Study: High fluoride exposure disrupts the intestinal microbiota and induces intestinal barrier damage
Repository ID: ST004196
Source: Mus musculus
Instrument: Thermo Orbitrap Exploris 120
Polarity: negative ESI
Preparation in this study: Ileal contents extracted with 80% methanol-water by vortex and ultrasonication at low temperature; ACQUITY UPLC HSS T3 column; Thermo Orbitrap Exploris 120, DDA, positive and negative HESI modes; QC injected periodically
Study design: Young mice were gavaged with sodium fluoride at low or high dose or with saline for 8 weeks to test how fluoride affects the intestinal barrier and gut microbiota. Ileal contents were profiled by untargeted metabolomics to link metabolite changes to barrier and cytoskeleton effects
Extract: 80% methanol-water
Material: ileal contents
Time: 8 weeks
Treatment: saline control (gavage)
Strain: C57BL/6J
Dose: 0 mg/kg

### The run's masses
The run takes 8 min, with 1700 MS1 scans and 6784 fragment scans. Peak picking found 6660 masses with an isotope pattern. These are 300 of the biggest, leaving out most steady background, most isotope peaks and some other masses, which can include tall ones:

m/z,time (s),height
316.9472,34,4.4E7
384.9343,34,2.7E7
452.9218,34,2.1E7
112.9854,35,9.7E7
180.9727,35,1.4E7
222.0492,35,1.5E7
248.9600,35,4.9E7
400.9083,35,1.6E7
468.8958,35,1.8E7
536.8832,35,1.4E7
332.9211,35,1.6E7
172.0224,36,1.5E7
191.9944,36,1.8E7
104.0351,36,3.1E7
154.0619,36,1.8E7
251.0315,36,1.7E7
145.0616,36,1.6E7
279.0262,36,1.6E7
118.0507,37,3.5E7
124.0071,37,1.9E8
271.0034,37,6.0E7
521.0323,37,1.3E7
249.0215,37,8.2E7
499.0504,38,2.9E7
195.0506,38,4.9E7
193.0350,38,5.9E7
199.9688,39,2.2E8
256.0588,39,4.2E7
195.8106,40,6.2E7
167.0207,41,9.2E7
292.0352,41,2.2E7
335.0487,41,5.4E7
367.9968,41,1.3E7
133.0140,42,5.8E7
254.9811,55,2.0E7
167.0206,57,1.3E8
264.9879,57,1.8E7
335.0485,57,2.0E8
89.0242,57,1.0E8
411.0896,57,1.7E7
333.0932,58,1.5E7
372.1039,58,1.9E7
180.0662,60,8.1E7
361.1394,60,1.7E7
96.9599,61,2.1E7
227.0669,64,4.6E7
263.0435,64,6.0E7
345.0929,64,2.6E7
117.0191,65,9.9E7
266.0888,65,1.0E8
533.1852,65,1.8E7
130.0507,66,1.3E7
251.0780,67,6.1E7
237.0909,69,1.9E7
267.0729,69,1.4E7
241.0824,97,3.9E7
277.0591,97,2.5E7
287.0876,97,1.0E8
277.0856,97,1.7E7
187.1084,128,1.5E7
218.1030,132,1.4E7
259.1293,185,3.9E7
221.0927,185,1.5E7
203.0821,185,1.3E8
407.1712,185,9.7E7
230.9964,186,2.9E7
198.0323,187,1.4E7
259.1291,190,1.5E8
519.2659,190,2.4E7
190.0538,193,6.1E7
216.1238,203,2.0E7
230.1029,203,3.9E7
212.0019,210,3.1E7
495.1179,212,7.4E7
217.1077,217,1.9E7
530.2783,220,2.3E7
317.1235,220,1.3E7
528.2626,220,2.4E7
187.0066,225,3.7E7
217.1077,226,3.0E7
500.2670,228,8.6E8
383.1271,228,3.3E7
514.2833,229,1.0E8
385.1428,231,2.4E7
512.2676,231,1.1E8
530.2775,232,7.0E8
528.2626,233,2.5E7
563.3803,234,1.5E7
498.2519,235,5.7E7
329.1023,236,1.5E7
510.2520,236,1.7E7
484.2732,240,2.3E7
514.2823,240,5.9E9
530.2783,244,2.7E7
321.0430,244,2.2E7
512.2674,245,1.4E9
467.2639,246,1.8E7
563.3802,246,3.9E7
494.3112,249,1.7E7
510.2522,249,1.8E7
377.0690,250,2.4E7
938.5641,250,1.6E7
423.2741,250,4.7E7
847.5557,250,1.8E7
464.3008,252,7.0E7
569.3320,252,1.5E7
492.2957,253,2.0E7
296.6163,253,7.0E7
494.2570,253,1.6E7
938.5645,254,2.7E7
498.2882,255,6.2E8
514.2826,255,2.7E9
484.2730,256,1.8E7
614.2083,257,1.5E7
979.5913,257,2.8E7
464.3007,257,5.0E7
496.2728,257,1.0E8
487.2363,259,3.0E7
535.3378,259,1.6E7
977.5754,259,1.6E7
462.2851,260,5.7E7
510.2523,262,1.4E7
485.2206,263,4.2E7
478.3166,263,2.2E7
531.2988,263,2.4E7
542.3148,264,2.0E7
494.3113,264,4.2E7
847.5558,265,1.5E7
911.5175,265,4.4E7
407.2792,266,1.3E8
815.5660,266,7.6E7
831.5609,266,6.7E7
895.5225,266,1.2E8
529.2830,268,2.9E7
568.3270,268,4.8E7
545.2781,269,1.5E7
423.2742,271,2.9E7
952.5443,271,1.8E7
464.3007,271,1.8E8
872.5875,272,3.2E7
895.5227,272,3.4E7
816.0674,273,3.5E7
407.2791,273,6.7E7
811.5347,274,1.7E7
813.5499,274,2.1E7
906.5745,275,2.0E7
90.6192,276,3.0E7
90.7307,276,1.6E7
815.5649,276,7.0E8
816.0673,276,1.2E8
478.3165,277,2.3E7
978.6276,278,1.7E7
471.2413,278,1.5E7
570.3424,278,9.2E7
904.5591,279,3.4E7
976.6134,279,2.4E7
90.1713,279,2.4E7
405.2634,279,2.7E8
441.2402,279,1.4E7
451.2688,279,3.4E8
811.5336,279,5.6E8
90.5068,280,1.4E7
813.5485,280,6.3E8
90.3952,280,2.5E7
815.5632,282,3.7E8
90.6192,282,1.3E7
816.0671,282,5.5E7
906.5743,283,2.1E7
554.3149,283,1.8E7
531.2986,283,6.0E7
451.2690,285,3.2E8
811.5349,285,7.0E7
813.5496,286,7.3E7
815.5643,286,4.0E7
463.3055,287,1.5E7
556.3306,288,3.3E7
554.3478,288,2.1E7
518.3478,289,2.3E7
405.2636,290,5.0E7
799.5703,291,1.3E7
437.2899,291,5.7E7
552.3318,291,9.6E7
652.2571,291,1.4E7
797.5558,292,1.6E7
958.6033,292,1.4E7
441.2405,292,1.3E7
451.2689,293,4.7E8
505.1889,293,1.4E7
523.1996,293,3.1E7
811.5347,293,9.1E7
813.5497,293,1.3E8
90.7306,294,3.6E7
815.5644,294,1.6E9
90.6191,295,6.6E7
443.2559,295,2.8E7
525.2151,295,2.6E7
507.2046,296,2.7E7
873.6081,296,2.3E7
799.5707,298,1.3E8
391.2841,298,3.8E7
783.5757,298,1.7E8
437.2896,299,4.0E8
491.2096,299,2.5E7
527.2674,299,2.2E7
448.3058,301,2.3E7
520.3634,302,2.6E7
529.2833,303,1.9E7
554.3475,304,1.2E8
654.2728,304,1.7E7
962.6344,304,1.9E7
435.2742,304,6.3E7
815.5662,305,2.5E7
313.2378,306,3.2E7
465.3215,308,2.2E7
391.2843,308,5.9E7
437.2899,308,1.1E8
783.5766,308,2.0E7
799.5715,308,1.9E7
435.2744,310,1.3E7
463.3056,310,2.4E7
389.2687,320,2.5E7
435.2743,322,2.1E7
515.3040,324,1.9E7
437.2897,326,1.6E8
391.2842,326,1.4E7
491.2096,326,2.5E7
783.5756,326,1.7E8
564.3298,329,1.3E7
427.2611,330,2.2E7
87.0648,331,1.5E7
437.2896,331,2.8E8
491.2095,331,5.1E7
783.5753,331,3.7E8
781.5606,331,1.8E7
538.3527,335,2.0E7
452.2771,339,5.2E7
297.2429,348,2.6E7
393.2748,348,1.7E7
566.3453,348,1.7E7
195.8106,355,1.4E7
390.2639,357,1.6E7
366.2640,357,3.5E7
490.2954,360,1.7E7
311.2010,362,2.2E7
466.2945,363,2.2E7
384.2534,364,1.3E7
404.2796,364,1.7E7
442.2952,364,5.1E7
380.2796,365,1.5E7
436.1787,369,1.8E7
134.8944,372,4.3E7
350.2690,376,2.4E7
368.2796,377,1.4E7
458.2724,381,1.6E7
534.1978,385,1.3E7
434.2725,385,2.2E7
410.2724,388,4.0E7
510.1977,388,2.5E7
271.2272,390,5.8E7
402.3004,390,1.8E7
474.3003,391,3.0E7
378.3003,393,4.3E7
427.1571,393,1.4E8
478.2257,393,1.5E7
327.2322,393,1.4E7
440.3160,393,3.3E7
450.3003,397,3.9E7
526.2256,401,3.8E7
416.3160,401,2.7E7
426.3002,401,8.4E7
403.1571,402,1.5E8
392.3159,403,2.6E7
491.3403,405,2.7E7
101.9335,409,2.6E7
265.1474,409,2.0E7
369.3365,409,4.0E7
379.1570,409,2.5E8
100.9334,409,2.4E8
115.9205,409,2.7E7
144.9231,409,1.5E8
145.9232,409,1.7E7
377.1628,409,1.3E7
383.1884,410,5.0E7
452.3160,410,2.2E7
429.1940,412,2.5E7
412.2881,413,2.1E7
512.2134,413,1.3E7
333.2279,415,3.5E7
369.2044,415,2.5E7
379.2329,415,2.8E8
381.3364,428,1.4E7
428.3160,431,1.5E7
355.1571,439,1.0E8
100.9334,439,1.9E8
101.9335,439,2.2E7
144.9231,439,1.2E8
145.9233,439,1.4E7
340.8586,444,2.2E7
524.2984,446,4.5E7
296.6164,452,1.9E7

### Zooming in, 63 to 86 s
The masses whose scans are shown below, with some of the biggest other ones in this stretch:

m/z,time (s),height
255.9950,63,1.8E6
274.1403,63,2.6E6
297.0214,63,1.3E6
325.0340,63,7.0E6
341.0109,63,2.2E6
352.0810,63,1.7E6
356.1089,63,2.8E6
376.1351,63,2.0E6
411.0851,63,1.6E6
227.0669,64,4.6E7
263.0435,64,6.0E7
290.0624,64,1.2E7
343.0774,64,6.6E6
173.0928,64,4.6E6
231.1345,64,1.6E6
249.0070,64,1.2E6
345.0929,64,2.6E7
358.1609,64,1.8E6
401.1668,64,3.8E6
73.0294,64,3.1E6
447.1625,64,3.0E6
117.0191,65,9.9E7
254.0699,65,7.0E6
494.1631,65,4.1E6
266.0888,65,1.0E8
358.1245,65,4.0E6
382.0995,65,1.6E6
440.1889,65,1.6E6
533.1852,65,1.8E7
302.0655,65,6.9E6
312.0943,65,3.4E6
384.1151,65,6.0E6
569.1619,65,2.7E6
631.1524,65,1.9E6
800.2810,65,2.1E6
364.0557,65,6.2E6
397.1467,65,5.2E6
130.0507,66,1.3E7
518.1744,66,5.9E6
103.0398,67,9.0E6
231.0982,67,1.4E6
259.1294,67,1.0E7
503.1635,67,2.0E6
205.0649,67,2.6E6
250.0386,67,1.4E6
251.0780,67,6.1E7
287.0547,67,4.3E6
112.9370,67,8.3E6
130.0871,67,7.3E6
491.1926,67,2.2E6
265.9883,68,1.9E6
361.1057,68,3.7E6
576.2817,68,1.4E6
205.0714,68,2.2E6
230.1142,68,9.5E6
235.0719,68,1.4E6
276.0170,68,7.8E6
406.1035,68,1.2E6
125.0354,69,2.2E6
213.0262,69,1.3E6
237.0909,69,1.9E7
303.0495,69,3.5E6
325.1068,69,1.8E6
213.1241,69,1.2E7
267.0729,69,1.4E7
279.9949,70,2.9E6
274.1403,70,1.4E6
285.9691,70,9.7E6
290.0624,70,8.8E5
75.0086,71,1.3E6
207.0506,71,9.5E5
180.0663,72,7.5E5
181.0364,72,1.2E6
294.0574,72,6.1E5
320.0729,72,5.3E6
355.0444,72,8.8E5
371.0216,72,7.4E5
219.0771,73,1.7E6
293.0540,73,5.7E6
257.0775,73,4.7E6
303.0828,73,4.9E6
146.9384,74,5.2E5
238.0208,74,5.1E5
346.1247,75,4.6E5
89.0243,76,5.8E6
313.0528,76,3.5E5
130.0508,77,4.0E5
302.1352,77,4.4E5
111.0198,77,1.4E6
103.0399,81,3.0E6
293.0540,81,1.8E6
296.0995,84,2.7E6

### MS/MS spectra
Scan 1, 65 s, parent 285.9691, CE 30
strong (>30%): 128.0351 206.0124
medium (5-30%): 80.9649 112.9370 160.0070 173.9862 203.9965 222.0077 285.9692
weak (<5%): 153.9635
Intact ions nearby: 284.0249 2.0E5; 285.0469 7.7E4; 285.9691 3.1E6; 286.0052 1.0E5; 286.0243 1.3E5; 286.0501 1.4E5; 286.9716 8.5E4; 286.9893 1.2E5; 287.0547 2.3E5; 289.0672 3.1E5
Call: Ranked ion formulas (unconfirmed): C6H8NO8S2- 0.58. The first would be C6H9NO8S2 as [M-H]-. If C6H8NO8S2-: assigned ions: 222.0077 C6H8NO6S-, 206.0124 C6H8NO5S-, 203.9965 C6H6NO5S-, 173.9862 C5H4NO4S-, 160.0070 C5H6NO3S-, 128.0351 C5H6NO3-, 112.9370 HO3S2-, 80.9649 HO3S-. Losses from the precursor: SO3 to 206.0124.

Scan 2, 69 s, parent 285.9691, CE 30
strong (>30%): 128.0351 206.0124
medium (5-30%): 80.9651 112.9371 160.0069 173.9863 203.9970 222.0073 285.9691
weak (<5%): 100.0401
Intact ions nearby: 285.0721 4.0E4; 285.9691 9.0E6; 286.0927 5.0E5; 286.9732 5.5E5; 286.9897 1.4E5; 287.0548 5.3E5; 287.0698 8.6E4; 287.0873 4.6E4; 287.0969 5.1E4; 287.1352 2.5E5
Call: Ranked ion formulas (unconfirmed): C6H8NO8S2- 0.78. The first would be C6H9NO8S2 as [M-H]-. If C6H8NO8S2-: assigned product ions: 222.0073 C6H8NO6S-, 206.0124 C6H8NO5S-, 203.9970 C6H6NO5S-, 173.9863 C5H4NO4S-, 160.0069 C5H6NO3S-, 128.0351 C5H6NO3-, 112.9371 HO3S2-, 100.0401 C4H6NO2-, 80.9651 HO3S-. Losses from the precursor: SO3 to 206.0124.

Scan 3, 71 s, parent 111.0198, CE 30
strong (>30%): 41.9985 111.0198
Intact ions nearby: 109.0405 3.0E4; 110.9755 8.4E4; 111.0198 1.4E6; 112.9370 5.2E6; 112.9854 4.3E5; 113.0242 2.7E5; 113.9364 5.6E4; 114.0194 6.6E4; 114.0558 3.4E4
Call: Ion C4H3N2O2-, likely [M-H]- of C4H4N2O2; structure open. Confidence 0.97.
Peaks: 41.9985: CNO- (loss of C3H3NO); 111.0198: C4H3N2O2- (precursor)
Ranked candidates for C4H4N2O2 [M-H]-: Uracil, O=c1cc[nH]c(=O)[nH]1 (37%); 2-methylideneimidazolidine-4,5-dione, C=C1NC(=O)C(=O)N1 (5%); 5-methylimidazole-2,4-dione, CC1=NC(=O)NC1=O (3%); pyrazine-2,5-diol, Oc1cnc(O)cn1 (3%); something else (52%)

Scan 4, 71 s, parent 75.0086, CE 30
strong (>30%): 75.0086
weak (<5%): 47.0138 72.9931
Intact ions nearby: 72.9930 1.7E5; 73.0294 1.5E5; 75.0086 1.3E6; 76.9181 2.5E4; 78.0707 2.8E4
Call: Ion C2H3O3-, likely [M-H]- of C2H4O3; structure open. A better scan would help confirm this. Confidence 0.83.
Peaks: 47.0138: CH3O2- (loss of CO); 75.0086: C2H3O3- (precursor)
Ranked candidates for C2H4O3 [M-H]-: Glycolic acid, O=C(O)CO (43%); oxirane-2,3-diol, OC1OC1O (7%); Peracetic acid, CC(=O)OO (7%); something else (43%)

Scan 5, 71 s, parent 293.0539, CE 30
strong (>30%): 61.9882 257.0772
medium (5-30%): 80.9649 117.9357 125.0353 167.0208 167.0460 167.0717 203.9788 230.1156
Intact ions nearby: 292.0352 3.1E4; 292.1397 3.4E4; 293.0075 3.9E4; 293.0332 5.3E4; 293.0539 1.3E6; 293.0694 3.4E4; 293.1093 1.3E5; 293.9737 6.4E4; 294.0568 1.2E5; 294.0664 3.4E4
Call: The ion is C10H14ClN2O6-. Confidence 1.00.
Peaks: 125.0353: C5H5N2O2-; 167.0460: C7H7N2O3-; 167.0717: C9H11O3-; 257.0772: C10H13N2O6- (loss of HCl)

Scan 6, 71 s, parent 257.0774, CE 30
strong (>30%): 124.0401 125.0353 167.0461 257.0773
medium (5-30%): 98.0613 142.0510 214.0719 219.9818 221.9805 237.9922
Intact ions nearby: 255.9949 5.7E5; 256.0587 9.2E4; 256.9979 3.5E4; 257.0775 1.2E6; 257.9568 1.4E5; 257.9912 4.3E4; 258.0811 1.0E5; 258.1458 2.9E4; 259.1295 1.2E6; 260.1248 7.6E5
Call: Appears at about the same time as scan 5, and together they fit one molecule, C10H14N2O6, as [M+Cl]- there and [M-H]- here. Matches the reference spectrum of 5-Methyluridine. Formula C10H14N2O6, ion [M-H]-, structure Cc1cn(C2OC(CO)C(O)C2O)c(=O)[nH]c1=O. Belongs to Pyrimidine nucleosides.
Peaks: 98.0613: C5H8NO-; 124.0401: C6H6NO2-; 125.0353: C5H5N2O2- from *n1cc(C)c(=O)[nH]c1=O; 142.0510: C6H8NO3-; 167.0461: C7H7N2O3- (loss of C3H6O3); 214.0719: C9H12NO5- (loss of HNCO); 257.0773: C10H13N2O6- (precursor)

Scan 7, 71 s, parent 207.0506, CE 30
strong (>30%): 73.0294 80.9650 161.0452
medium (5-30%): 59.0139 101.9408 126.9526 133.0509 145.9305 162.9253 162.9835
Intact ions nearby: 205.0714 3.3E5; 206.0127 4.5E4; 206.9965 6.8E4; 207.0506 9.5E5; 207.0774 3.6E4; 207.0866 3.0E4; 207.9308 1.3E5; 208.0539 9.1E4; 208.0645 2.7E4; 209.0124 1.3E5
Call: The ion is C7H11O7-. Confidence 0.99.
Peaks: 59.0139: C2H3O2-; 73.0294: C3H5O2-; 133.0509: C5H9O4- (loss of C2H2O3); 161.0452: C6H9O5- (loss of CH2O2)

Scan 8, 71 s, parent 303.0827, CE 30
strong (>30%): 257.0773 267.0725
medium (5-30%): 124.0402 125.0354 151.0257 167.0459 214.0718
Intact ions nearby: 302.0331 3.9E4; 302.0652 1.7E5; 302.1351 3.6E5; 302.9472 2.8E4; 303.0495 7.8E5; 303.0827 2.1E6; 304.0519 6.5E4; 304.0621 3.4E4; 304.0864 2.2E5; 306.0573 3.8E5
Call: Appears at about the same time as scan 6, and together they fit one molecule, C10H14N2O6, as [M-H]- there and [M+HCOO]- here. The ion is then C11H15N2O8-.
Peaks: 124.0402: C6H6NO2-; 125.0354: C5H5N2O2-; 167.0459: C7H7N2O3-; 214.0718: C9H12NO5- (loss of C2H3NO3); 257.0773: C10H13N2O6- (loss of CH2O2)

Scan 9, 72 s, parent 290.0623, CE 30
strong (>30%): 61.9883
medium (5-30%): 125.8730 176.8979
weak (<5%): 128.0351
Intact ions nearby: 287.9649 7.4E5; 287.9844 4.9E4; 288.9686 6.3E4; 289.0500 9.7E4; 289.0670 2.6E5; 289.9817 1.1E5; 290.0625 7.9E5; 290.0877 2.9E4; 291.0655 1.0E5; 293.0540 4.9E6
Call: Ranked ion formulas (unconfirmed): C9H12N3O8- 0.74.

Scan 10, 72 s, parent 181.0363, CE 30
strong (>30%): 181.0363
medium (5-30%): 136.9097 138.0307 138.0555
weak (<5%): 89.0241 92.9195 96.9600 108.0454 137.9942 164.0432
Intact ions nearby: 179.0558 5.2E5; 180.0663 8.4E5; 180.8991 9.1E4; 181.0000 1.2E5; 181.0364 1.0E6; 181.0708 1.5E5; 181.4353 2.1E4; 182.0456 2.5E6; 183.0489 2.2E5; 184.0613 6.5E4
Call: Ion C6H5N4O3-, likely [M-H]- of C6H6N4O3; structure open.

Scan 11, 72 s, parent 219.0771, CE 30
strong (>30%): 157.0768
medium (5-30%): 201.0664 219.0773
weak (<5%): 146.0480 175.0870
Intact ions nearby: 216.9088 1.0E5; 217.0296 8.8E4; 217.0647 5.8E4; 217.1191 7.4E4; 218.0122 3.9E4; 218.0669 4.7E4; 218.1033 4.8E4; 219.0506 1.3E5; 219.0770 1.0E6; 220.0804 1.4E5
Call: Ion C11H11N2O3-, likely [M-H]- of C11H12N2O3; structure open. Confidence 0.99.
Peaks: 157.0768: C10H9N2- (loss of CH2O3); 175.0870: C10H11N2O- (loss of CO2); 201.0664: C11H9N2O2- (loss of H2O); 219.0773: C11H11N2O3- (precursor)
Ranked candidates for C11H12N2O3 [M-H]-: O=C(O)C1CC2(O)c3ccccc3NC2N1 (30%); Oxindolylalanine, NC(CC1C(=O)Nc2ccccc21)C(=O)O (20%); O=C(O)C1CC2c3ccccc3NOC2N1 (6%); something else (44%)

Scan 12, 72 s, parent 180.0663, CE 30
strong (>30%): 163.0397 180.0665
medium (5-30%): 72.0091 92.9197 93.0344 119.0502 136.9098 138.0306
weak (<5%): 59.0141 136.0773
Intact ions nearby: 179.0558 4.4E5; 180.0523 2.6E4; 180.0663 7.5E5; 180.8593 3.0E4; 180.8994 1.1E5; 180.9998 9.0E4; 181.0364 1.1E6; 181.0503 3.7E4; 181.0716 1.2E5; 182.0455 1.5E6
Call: Tentative: Tyrosine (C9H11NO3, [M-H]-), NC(Cc1ccc(O)cc1)C(=O)O, or a close isomer. Belongs to Organic acids and derivatives / Carboxylic acids and derivatives.
Peaks: 72.0091: C2H2NO2-; 93.0344: C6H5O- (loss of C3H5NO2); 119.0502: C8H7O- (loss of CH3NO2); 136.0773: C8H10NO- (loss of CO2); 163.0397: C9H7O3- (loss of NH3); 180.0665: C9H10NO3- (precursor)

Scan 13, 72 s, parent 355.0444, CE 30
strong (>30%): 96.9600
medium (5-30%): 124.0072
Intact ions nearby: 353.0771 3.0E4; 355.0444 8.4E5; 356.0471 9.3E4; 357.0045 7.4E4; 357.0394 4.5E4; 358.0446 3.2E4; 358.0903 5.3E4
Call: Ranked ion formulas (unconfirmed): C10H15N2O10S- 0.52. The first would be C10H16N2O10S as [M-H]-. If C10H15N2O10S-: assigned ions: 124.0072 C2H6NO3S-, 96.9600 HO4S-.

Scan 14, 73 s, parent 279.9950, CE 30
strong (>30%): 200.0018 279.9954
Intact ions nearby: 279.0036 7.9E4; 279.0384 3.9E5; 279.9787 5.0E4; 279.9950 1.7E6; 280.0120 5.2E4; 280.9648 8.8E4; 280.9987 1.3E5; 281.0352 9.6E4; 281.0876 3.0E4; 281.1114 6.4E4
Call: Ion C8H10NO6S2-, likely [M-H]- of C8H11NO6S2; structure open. Confidence 0.99. Class: Benzene and substituted derivatives.
Peaks: 200.0018: C7H6NO4S- (loss of CH4O2S); 279.9954: C8H10NO6S2- (precursor)

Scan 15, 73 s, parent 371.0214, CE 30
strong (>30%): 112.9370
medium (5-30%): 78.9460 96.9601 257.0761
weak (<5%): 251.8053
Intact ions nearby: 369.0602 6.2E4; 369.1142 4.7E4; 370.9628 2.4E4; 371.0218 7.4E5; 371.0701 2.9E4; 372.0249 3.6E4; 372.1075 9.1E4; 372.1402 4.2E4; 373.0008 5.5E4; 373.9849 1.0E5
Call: Likely inorganic or metal-containing ion. Confidence 0.65.

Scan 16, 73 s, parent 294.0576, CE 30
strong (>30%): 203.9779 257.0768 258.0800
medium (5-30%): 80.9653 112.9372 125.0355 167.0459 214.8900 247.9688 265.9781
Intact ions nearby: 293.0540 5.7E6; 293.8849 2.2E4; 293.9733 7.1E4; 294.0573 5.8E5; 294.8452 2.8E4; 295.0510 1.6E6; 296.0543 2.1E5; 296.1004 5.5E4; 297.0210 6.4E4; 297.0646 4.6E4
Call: The ion is C10H14ClN2O6-. What was isolated is the M+1 isotope of that ion.

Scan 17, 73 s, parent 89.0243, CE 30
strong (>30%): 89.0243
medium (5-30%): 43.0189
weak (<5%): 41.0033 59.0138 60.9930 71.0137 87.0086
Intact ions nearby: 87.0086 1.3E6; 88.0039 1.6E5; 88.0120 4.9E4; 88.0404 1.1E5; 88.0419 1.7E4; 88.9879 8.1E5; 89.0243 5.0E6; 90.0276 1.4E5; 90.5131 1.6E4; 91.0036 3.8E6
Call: The ion is C3H5O3-. Possibly formed in the source. Confidence 1.00.
Peaks: 41.0033: C2HO- (loss of CH4O2); 43.0189: C2H3O- (loss of CH2O2); 59.0138: C2H3O2- (loss of CH2O); 60.9930: CHO3- (loss of C2H4); 71.0137: C3H3O2- (loss of H2O); 89.0243: C3H5O3- (precursor)

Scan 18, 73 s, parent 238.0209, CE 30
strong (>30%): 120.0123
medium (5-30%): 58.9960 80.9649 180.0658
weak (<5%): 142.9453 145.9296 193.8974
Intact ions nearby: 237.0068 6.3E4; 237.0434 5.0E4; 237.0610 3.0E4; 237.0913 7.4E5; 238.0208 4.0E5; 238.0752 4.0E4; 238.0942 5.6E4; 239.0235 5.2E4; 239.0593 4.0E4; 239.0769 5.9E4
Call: Ion C7H12NO4S2-, likely [M-H]- of C7H13NO4S2; structure open. Confidence 0.97. Class: Carboxylic acids and derivatives.
Peaks: 58.9960: C2H3S-; 80.9649: HO3S-; 120.0123: C3H6NO2S-
Ranked candidates for C7H13NO4S2 [M-H]-: CSC(CC(=O)O)SCC(N)C(=O)O (in silico) (13%); NC(CSCSCCC(=O)O)C(=O)O (in silico) (6%); COC(=O)CCSSCC(N)C(=O)O (in silico) (3%); something else (78%)

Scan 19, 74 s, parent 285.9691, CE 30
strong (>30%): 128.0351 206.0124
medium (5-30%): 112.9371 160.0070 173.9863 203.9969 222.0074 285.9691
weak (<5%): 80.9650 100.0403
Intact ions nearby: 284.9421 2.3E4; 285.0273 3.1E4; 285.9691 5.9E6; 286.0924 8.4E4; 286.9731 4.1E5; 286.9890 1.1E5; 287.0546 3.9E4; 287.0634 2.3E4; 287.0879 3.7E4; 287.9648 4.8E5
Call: Ranked ion formulas (unconfirmed): C6H8NO8S2- 0.79. The first would be C6H9NO8S2 as [M-H]-. If C6H8NO8S2-: peaks explained: 222.0074 C6H8NO6S-, 206.0124 C6H8NO5S-, 203.9969 C6H6NO5S-, 173.9863 C5H4NO4S-, 160.0070 C5H6NO3S-, 128.0351 C5H6NO3-, 112.9371 HO3S2-, 100.0403 C4H6NO2-, 80.9650 HO3S-. Losses from the precursor: SO3 to 206.0124.

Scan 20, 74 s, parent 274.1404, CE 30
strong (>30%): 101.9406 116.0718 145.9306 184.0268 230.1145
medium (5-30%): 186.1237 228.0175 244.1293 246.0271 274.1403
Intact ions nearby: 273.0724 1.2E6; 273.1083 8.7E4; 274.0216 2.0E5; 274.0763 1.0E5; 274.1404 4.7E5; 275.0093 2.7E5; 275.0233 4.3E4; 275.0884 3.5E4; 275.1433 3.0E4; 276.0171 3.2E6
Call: Ion C11H20N3O5-, likely [M-H]- of C11H21N3O5; structure open. Confidence 0.99.
Peaks: 116.0718: C5H10NO2-; 186.1237: C8H16N3O2- (loss of C3H4O3); 230.1145: C9H16N3O4- (loss of C2H4O); 244.1293: C10H18N3O4- (loss of CH2O); 274.1403: C11H20N3O5- (precursor)

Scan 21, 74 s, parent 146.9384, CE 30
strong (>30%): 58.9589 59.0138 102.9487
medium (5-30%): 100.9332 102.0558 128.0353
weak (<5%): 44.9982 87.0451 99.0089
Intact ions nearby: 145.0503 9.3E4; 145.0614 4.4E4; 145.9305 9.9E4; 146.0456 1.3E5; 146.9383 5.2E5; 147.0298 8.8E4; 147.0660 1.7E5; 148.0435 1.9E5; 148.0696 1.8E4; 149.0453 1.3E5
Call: Probably not a sample metabolite as such: iron adduct ion, FeC2H3O4-. Confidence 0.97.

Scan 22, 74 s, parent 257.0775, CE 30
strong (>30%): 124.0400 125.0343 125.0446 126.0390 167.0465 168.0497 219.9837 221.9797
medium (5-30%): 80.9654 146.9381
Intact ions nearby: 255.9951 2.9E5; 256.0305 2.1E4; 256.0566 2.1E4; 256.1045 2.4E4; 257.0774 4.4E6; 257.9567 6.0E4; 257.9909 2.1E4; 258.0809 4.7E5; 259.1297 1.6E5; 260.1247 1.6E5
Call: Comes out with scan 5, and together they fit one molecule, C10H14N2O6, as [M+Cl]- there and [M-H]- here. So this ion is probably C10H13N2O6-.

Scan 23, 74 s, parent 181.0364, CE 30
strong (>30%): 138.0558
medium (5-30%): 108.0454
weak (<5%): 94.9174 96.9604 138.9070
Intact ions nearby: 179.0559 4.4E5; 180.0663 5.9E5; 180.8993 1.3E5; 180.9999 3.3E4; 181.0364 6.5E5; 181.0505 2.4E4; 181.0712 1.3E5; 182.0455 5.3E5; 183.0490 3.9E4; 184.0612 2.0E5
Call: The ion is C6H5N4O3-. A better scan would help confirm this. Much of the strong signal is not assigned to this ion.

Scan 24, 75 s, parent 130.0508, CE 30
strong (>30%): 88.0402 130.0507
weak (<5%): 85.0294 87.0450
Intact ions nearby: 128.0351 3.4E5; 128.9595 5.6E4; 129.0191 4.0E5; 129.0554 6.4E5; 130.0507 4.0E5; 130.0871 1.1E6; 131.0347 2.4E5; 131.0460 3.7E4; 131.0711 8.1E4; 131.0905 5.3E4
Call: Ion C5H8NO3-, likely [M-H]- of C5H9NO3; structure open. Confidence 0.95. Class: Carboxylic acids and derivatives.
Peaks: 85.0294: C4H5O2- (loss of CH3NO); 88.0402: C3H6NO2- (loss of C2H2O); 130.0507: C5H8NO3- (precursor)
Ranked candidates for C5H9NO3 [M-H]-: N-acetylalanine, CC(=O)NC(C)C(=O)O (49%); N-Acetyl-beta-alanine, CC(=O)NCCC(=O)O (17%); something else (34%)

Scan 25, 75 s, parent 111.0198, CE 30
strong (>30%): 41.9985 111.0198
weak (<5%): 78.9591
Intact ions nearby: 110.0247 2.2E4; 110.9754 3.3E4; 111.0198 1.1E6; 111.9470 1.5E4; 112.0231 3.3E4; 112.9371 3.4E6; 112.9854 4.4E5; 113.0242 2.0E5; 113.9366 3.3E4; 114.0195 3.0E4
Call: Ion C4H3N2O2-, likely [M-H]- of C4H4N2O2; structure open. Confidence 0.78.
Peaks: 41.9985: CNO- (loss of C3H3NO); 111.0198: C4H3N2O2- (precursor)
Ranked candidates for C4H4N2O2 [M-H]-: Uracil, O=c1cc[nH]c(=O)[nH]1 (41%); something else (59%)

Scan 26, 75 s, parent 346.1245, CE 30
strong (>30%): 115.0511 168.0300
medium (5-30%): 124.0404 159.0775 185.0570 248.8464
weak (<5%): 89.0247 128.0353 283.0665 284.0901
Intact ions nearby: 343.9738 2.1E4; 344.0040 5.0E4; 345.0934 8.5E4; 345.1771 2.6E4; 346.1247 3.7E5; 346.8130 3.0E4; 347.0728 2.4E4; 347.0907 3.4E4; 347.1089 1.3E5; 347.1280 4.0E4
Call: Ion C13H20N3O8-, likely [M-H]- of C13H21N3O8; structure open. Confidence 0.98.
Peaks: 89.0247: C3H5O3-; 115.0511: C4H7N2O2-; 124.0404: C6H6NO2-; 159.0775: C6H11N2O3-; 168.0300: C7H6NO4-; 185.0570: C7H9N2O4-
Ranked candidates for C13H21N3O8 [M-H]-: CC(=O)NC(C(=O)NC(CC(=O)O)C(=O)NC(C)C(=O)O)C(C)O (in silico) (20%); something else (80%)

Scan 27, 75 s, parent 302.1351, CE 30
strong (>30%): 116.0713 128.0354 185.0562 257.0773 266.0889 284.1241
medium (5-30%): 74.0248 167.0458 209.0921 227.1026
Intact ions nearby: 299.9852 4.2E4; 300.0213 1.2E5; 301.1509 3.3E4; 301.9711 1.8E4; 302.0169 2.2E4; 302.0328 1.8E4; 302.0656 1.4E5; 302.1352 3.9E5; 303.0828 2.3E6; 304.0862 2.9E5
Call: [M-H]- of C12H21N3O6; a weak lead is Gly-Glu-Val, CC(C)C(NC(=O)C(CCC(=O)O)NC(=O)CN)C(=O)O or something close to it. Confidence 0.59.
Peaks: 74.0248: C2H4NO2-; 116.0713: C5H10NO2-; 128.0354: C5H6NO3-; 167.0458: C7H7N2O3-; 185.0562: C7H9N2O4-; 209.0921: C10H13N2O3- (loss of C2H7NO3); 227.1026: C10H15N2O4- (loss of C2H5NO2); 257.0773: C10H13N2O6- (loss of C2H7N); 284.1241: C12H18N3O5- (loss of H2O)

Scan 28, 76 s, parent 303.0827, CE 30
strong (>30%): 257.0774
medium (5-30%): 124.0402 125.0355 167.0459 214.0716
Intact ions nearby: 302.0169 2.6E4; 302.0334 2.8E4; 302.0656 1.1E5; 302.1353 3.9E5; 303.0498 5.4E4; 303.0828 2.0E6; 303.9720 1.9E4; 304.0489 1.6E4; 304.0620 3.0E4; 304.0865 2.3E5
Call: Comes out with scan 6, and the two masses fit one molecule, C10H14N2O6, as [M-H]- there and [M+HCOO]- here. 5-Methyluridine, C10H14N2O6, [M+HCOO]-, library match (level 2). SMILES Cc1cn(C2OC(CO)C(O)C2O)c(=O)[nH]c1=O.
Peaks: 124.0402: C6H6NO2-; 125.0355: C5H5N2O2- from *n1cc(C)c(=O)[nH]c1=O; 167.0459: C7H7N2O3-; 214.0716: C9H12NO5- (loss of C2H3NO3); 257.0774: C10H13N2O6- (loss of CH2O2)

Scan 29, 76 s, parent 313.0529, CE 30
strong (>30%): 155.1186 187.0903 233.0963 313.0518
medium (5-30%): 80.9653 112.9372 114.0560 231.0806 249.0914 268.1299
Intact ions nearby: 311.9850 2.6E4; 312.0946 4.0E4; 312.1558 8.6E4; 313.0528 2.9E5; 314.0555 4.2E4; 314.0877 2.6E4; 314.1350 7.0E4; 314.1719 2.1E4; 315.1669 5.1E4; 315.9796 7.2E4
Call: Ion C9H17N2O6S2-, likely [M-H]- of C9H18N2O6S2; structure open. Confidence 0.97. Class: Carboxylic acids and derivatives.
Peaks: 80.9653: HO3S-; 112.9372: HO3S2-; 114.0560: C5H8NO2-; 155.1186: C8H15N2O-; 187.0903: C8H15N2OS-; 231.0806: C9H15N2O3S- (loss of H2O3S); 233.0963: C9H17N2O3S- (loss of SO3); 249.0914: C9H17N2O4S- (loss of O2S); 313.0518: C9H17N2O6S2- (precursor)

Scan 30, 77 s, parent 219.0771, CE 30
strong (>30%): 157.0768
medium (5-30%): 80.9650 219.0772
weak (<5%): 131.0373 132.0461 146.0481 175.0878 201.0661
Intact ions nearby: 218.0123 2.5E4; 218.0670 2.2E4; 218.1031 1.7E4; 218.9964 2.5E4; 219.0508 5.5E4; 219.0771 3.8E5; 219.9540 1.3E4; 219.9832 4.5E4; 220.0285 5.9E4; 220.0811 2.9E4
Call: Ion C11H11N2O3-, likely [M-H]- of C11H12N2O3; structure open. Confidence 0.98.
Peaks: 157.0768: C10H9N2- (loss of CH2O3); 175.0878: C10H11N2O- (loss of CO2); 201.0661: C11H9N2O2- (loss of H2O); 219.0772: C11H11N2O3- (precursor)
Ranked candidates for C11H12N2O3 [M-H]-: O=C(O)C1CC2(O)c3ccccc3NC2N1 (30%); Oxindolylalanine, NC(CC1C(=O)Nc2ccccc21)C(=O)O (20%); O=C(O)C1CC2c3ccccc3NOC2N1 (6%); something else (44%)

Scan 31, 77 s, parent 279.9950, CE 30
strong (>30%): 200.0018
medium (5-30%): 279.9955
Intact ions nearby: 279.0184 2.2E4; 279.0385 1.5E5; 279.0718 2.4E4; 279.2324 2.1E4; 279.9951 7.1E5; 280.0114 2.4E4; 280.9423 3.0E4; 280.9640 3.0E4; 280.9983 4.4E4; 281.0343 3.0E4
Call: Ion C8H10NO6S2-, likely [M-H]- of C8H11NO6S2; structure open. Confidence 0.99. Class: Benzene and substituted derivatives.
Peaks: 200.0018: C7H6NO4S- (loss of CH4O2S); 279.9955: C8H10NO6S2- (precursor)

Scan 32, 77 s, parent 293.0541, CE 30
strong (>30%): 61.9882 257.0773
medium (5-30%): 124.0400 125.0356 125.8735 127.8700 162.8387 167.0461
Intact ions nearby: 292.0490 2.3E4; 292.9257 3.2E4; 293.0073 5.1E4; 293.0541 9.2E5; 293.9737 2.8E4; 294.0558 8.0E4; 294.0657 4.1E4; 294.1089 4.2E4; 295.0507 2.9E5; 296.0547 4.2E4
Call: Appears at about the same time as scan 6, and the two masses fit one molecule, C10H14N2O6, as [M-H]- there and [M+Cl]- here. The ion is then C10H14ClN2O6-.
Peaks: 124.0400: C6H6NO2-; 125.0356: C5H5N2O2-; 167.0461: C7H7N2O3-; 257.0773: C10H13N2O6- (loss of HCl)

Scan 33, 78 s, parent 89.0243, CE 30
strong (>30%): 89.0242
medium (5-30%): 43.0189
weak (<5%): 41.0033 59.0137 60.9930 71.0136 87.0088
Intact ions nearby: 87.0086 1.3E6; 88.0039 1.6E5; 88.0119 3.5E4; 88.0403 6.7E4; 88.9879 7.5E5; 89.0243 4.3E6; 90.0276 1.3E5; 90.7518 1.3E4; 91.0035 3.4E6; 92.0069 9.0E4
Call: The ion is C3H5O3-. Possibly formed in the source. Confidence 1.00.
Peaks: 41.0033: C2HO- (loss of CH4O2); 43.0189: C2H3O- (loss of CH2O2); 59.0137: C2H3O2- (loss of CH2O); 60.9930: CHO3- (loss of C2H4); 71.0136: C3H3O2- (loss of H2O); 89.0242: C3H5O3- (precursor)

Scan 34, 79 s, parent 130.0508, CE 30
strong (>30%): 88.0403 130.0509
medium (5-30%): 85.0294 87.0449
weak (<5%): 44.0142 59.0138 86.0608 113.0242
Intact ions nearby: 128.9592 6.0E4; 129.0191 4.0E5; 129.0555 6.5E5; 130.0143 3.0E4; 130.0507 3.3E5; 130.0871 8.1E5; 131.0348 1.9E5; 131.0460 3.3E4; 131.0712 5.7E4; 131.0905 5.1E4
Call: Ion C5H8NO3-, likely [M-H]- of C5H9NO3; structure open. Confidence 0.95. Class: Carboxylic acids and derivatives.
Peaks: 85.0294: C4H5O2- (loss of CH3NO); 87.0449: C4H7O2- (loss of HNCO); 88.0403: C3H6NO2- (loss of C2H2O); 113.0242: C5H5O3- (loss of NH3); 130.0509: C5H8NO3- (precursor)
Ranked candidates for C5H9NO3 [M-H]-: N-acetylalanine, CC(=O)NC(C)C(=O)O (49%); N-Acetyl-beta-alanine, CC(=O)NCCC(=O)O (17%); something else (34%)

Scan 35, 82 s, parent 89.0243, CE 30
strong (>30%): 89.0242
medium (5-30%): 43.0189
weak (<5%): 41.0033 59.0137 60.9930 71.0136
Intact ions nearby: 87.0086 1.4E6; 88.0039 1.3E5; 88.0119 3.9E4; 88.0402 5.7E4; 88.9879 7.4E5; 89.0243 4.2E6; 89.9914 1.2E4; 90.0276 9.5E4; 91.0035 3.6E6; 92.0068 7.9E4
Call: The ion is C3H5O3-. Possibly formed in the source. Confidence 1.00.
Peaks: 41.0033: C2HO- (loss of CH4O2); 43.0189: C2H3O- (loss of CH2O2); 59.0137: C2H3O2- (loss of CH2O); 60.9930: CHO3- (loss of C2H4); 71.0136: C3H3O2- (loss of H2O); 89.0242: C3H5O3- (precursor)

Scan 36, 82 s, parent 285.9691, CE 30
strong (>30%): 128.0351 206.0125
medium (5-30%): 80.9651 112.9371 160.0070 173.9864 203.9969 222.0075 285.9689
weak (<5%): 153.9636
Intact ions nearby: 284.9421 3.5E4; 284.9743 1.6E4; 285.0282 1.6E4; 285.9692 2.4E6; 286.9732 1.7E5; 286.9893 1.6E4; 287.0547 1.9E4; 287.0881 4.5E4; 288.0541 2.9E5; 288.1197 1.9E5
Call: Ranked ion formulas (unconfirmed): C6H8NO8S2- 0.80. The first would be C6H9NO8S2 as [M-H]-. If C6H8NO8S2-: peaks explained: 222.0075 C6H8NO6S-, 206.0125 C6H8NO5S-, 203.9969 C6H6NO5S-, 173.9864 C5H4NO4S-, 160.0070 C5H6NO3S-, 128.0351 C5H6NO3-, 112.9371 HO3S2-, 80.9651 HO3S-. Losses from the precursor: SO3 to 206.0125.

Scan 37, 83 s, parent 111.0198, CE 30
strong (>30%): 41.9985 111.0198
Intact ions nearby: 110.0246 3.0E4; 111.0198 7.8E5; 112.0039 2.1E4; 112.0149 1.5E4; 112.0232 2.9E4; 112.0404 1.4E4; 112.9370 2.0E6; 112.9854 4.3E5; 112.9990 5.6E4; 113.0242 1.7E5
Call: Ion C4H3N2O2-, likely [M-H]- of C4H4N2O2; structure open. A better scan would help confirm this. Confidence 0.73.
Peaks: 41.9985: CNO- (loss of C3H3NO); 111.0198: C4H3N2O2- (precursor)
Ranked candidates for C4H4N2O2 [M-H]-: Uracil, O=c1cc[nH]c(=O)[nH]1 (27%); something else (73%)

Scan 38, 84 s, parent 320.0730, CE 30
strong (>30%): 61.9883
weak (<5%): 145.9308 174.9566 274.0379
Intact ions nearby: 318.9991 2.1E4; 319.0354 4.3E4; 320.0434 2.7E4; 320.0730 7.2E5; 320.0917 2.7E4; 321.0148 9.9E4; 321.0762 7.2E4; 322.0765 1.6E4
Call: This mass peaks at the same time as that of scan 6, and the two masses fit one molecule, C10H14N2O6, as [M-H]- there and [M+NO3]- here. Without that clue: Ranked ion formulas (unconfirmed): C10H14N3O9- 0.61.

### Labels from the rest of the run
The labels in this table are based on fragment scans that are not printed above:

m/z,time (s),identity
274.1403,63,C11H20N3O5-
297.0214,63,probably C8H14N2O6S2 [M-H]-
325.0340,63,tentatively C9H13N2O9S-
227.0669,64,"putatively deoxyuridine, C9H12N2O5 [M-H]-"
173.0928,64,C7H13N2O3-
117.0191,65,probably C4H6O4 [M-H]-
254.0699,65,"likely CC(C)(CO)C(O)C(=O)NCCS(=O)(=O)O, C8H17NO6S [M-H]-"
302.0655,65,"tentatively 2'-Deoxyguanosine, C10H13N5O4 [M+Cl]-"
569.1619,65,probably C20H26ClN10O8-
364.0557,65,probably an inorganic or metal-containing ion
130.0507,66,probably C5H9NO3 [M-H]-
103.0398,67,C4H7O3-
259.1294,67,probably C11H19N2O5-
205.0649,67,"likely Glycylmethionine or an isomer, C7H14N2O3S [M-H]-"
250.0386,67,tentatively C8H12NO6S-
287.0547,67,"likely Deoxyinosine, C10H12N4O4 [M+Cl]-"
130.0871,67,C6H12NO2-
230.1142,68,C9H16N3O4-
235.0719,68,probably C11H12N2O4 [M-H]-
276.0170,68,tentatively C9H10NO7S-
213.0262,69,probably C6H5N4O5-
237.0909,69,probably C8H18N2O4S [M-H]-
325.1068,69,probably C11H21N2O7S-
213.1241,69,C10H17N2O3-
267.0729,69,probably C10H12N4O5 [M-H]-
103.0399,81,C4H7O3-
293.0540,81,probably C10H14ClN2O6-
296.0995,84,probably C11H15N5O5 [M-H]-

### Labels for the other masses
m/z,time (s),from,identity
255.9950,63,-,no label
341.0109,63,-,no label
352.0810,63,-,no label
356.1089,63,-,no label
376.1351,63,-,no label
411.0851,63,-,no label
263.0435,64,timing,probably [M+Cl]- of the molecule that gives 227.0669 (putatively deoxyuridine)
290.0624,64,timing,probably [M+NO3]- of the molecule that gives 227.0669 (putatively deoxyuridine)
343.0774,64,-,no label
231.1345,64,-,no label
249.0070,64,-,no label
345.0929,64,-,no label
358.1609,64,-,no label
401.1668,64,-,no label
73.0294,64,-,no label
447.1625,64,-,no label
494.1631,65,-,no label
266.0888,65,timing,probably [M-H]- of the molecule that gives 302.0655 (tentatively 2'-Deoxyguanosine)
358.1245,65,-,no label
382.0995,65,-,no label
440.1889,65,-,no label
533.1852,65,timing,probably [2M-H]- of the molecule that gives 302.0655 (tentatively 2'-Deoxyguanosine)
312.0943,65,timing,probably [M+HCOO]- of the molecule that gives 302.0655 (tentatively 2'-Deoxyguanosine)
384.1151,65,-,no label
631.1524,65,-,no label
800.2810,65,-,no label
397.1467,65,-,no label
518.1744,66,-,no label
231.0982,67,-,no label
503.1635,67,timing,probably [2M-H]- of the molecule that gives 287.0547 (likely Deoxyinosine)
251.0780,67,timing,probably [M-H]- of the molecule that gives 287.0547 (likely Deoxyinosine)
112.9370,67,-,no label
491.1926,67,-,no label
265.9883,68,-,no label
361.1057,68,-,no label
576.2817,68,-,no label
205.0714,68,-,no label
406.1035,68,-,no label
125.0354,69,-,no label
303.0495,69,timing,probably [M+Cl]- of the molecule that gives 267.0729 (C10H12N4O5)
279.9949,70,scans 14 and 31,probably C8H11NO6S2 [M-H]-
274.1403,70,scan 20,probably C11H21N3O5 [M-H]-
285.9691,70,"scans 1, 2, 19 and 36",no label
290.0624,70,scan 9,no label
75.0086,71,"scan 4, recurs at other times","probably C2H4O3 [M-H]- (perhaps background, or a peak's tail)"
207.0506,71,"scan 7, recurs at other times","C7H11O7- (perhaps background, or a peak's tail)"
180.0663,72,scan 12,"tentatively Tyrosine or an isomer, C9H11NO3 [M-H]-"
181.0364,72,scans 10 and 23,probably C6H6N4O3 [M-H]-
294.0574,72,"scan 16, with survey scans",probably an isotope peak of 293.0540
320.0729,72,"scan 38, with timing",probably [M+NO3]- of the molecule that gives 303.0828 (putatively 5-Methyluridine)
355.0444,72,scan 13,no label
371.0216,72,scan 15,probably an inorganic or metal-containing ion
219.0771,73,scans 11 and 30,probably C11H12N2O3 [M-H]-
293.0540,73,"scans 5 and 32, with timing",probably [M+Cl]- of the molecule that gives 303.0828 (putatively 5-Methyluridine)
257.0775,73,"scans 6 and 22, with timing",probably [M-H]- of the molecule that gives 303.0828 (putatively 5-Methyluridine)
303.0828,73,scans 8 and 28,"putatively 5-Methyluridine, C10H14N2O6 [M+HCOO]-"
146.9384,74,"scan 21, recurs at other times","probably an iron adduct ion (perhaps background, or a peak's tail)"
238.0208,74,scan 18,probably C7H13NO4S2 [M-H]-
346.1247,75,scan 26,probably C13H21N3O8 [M-H]-
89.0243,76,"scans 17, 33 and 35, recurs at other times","C3H5O3- (perhaps background, or a peak's tail)"
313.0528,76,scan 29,probably C9H18N2O6S2 [M-H]-
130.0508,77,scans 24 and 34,probably C5H9NO3 [M-H]-
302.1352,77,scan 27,"tentatively Gly-Glu-Val or an isomer, C12H21N3O6 [M-H]-"
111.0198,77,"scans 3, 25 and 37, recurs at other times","probably C4H4N2O2 [M-H]- (perhaps background, or a peak's tail)"

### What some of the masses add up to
- At 64 s, 3 masses probably come from one molecule, putatively deoxyuridine (C9H12N2O5): 227.0669 [M-H]-, 263.0435 [M+Cl]- and 290.0624 [M+NO3]-.
- At 65 s, 4 masses probably come from one molecule, tentatively 2'-Deoxyguanosine (C10H13N5O4): 302.0655 [M+Cl]-, 266.0888 [M-H]-, 312.0943 [M+HCOO]- and 533.1852 [2M-H]-.
- At 67 s, 3 masses probably come from one molecule, likely Deoxyinosine (C10H12N4O4): 287.0547 [M+Cl]-, 251.0780 [M-H]- and 503.1635 [2M-H]-.
- At 69 s, 2 masses probably come from one molecule, C10H12N4O5: 267.0729 [M-H]- and 303.0495 [M+Cl]-.
- At 73 s, 4 masses probably come from one molecule, putatively 5-Methyluridine (C10H14N2O6): 303.0828 [M+HCOO]-, 257.0775 [M-H]-, 293.0540 [M+Cl]- and 320.0729 [M+NO3]-.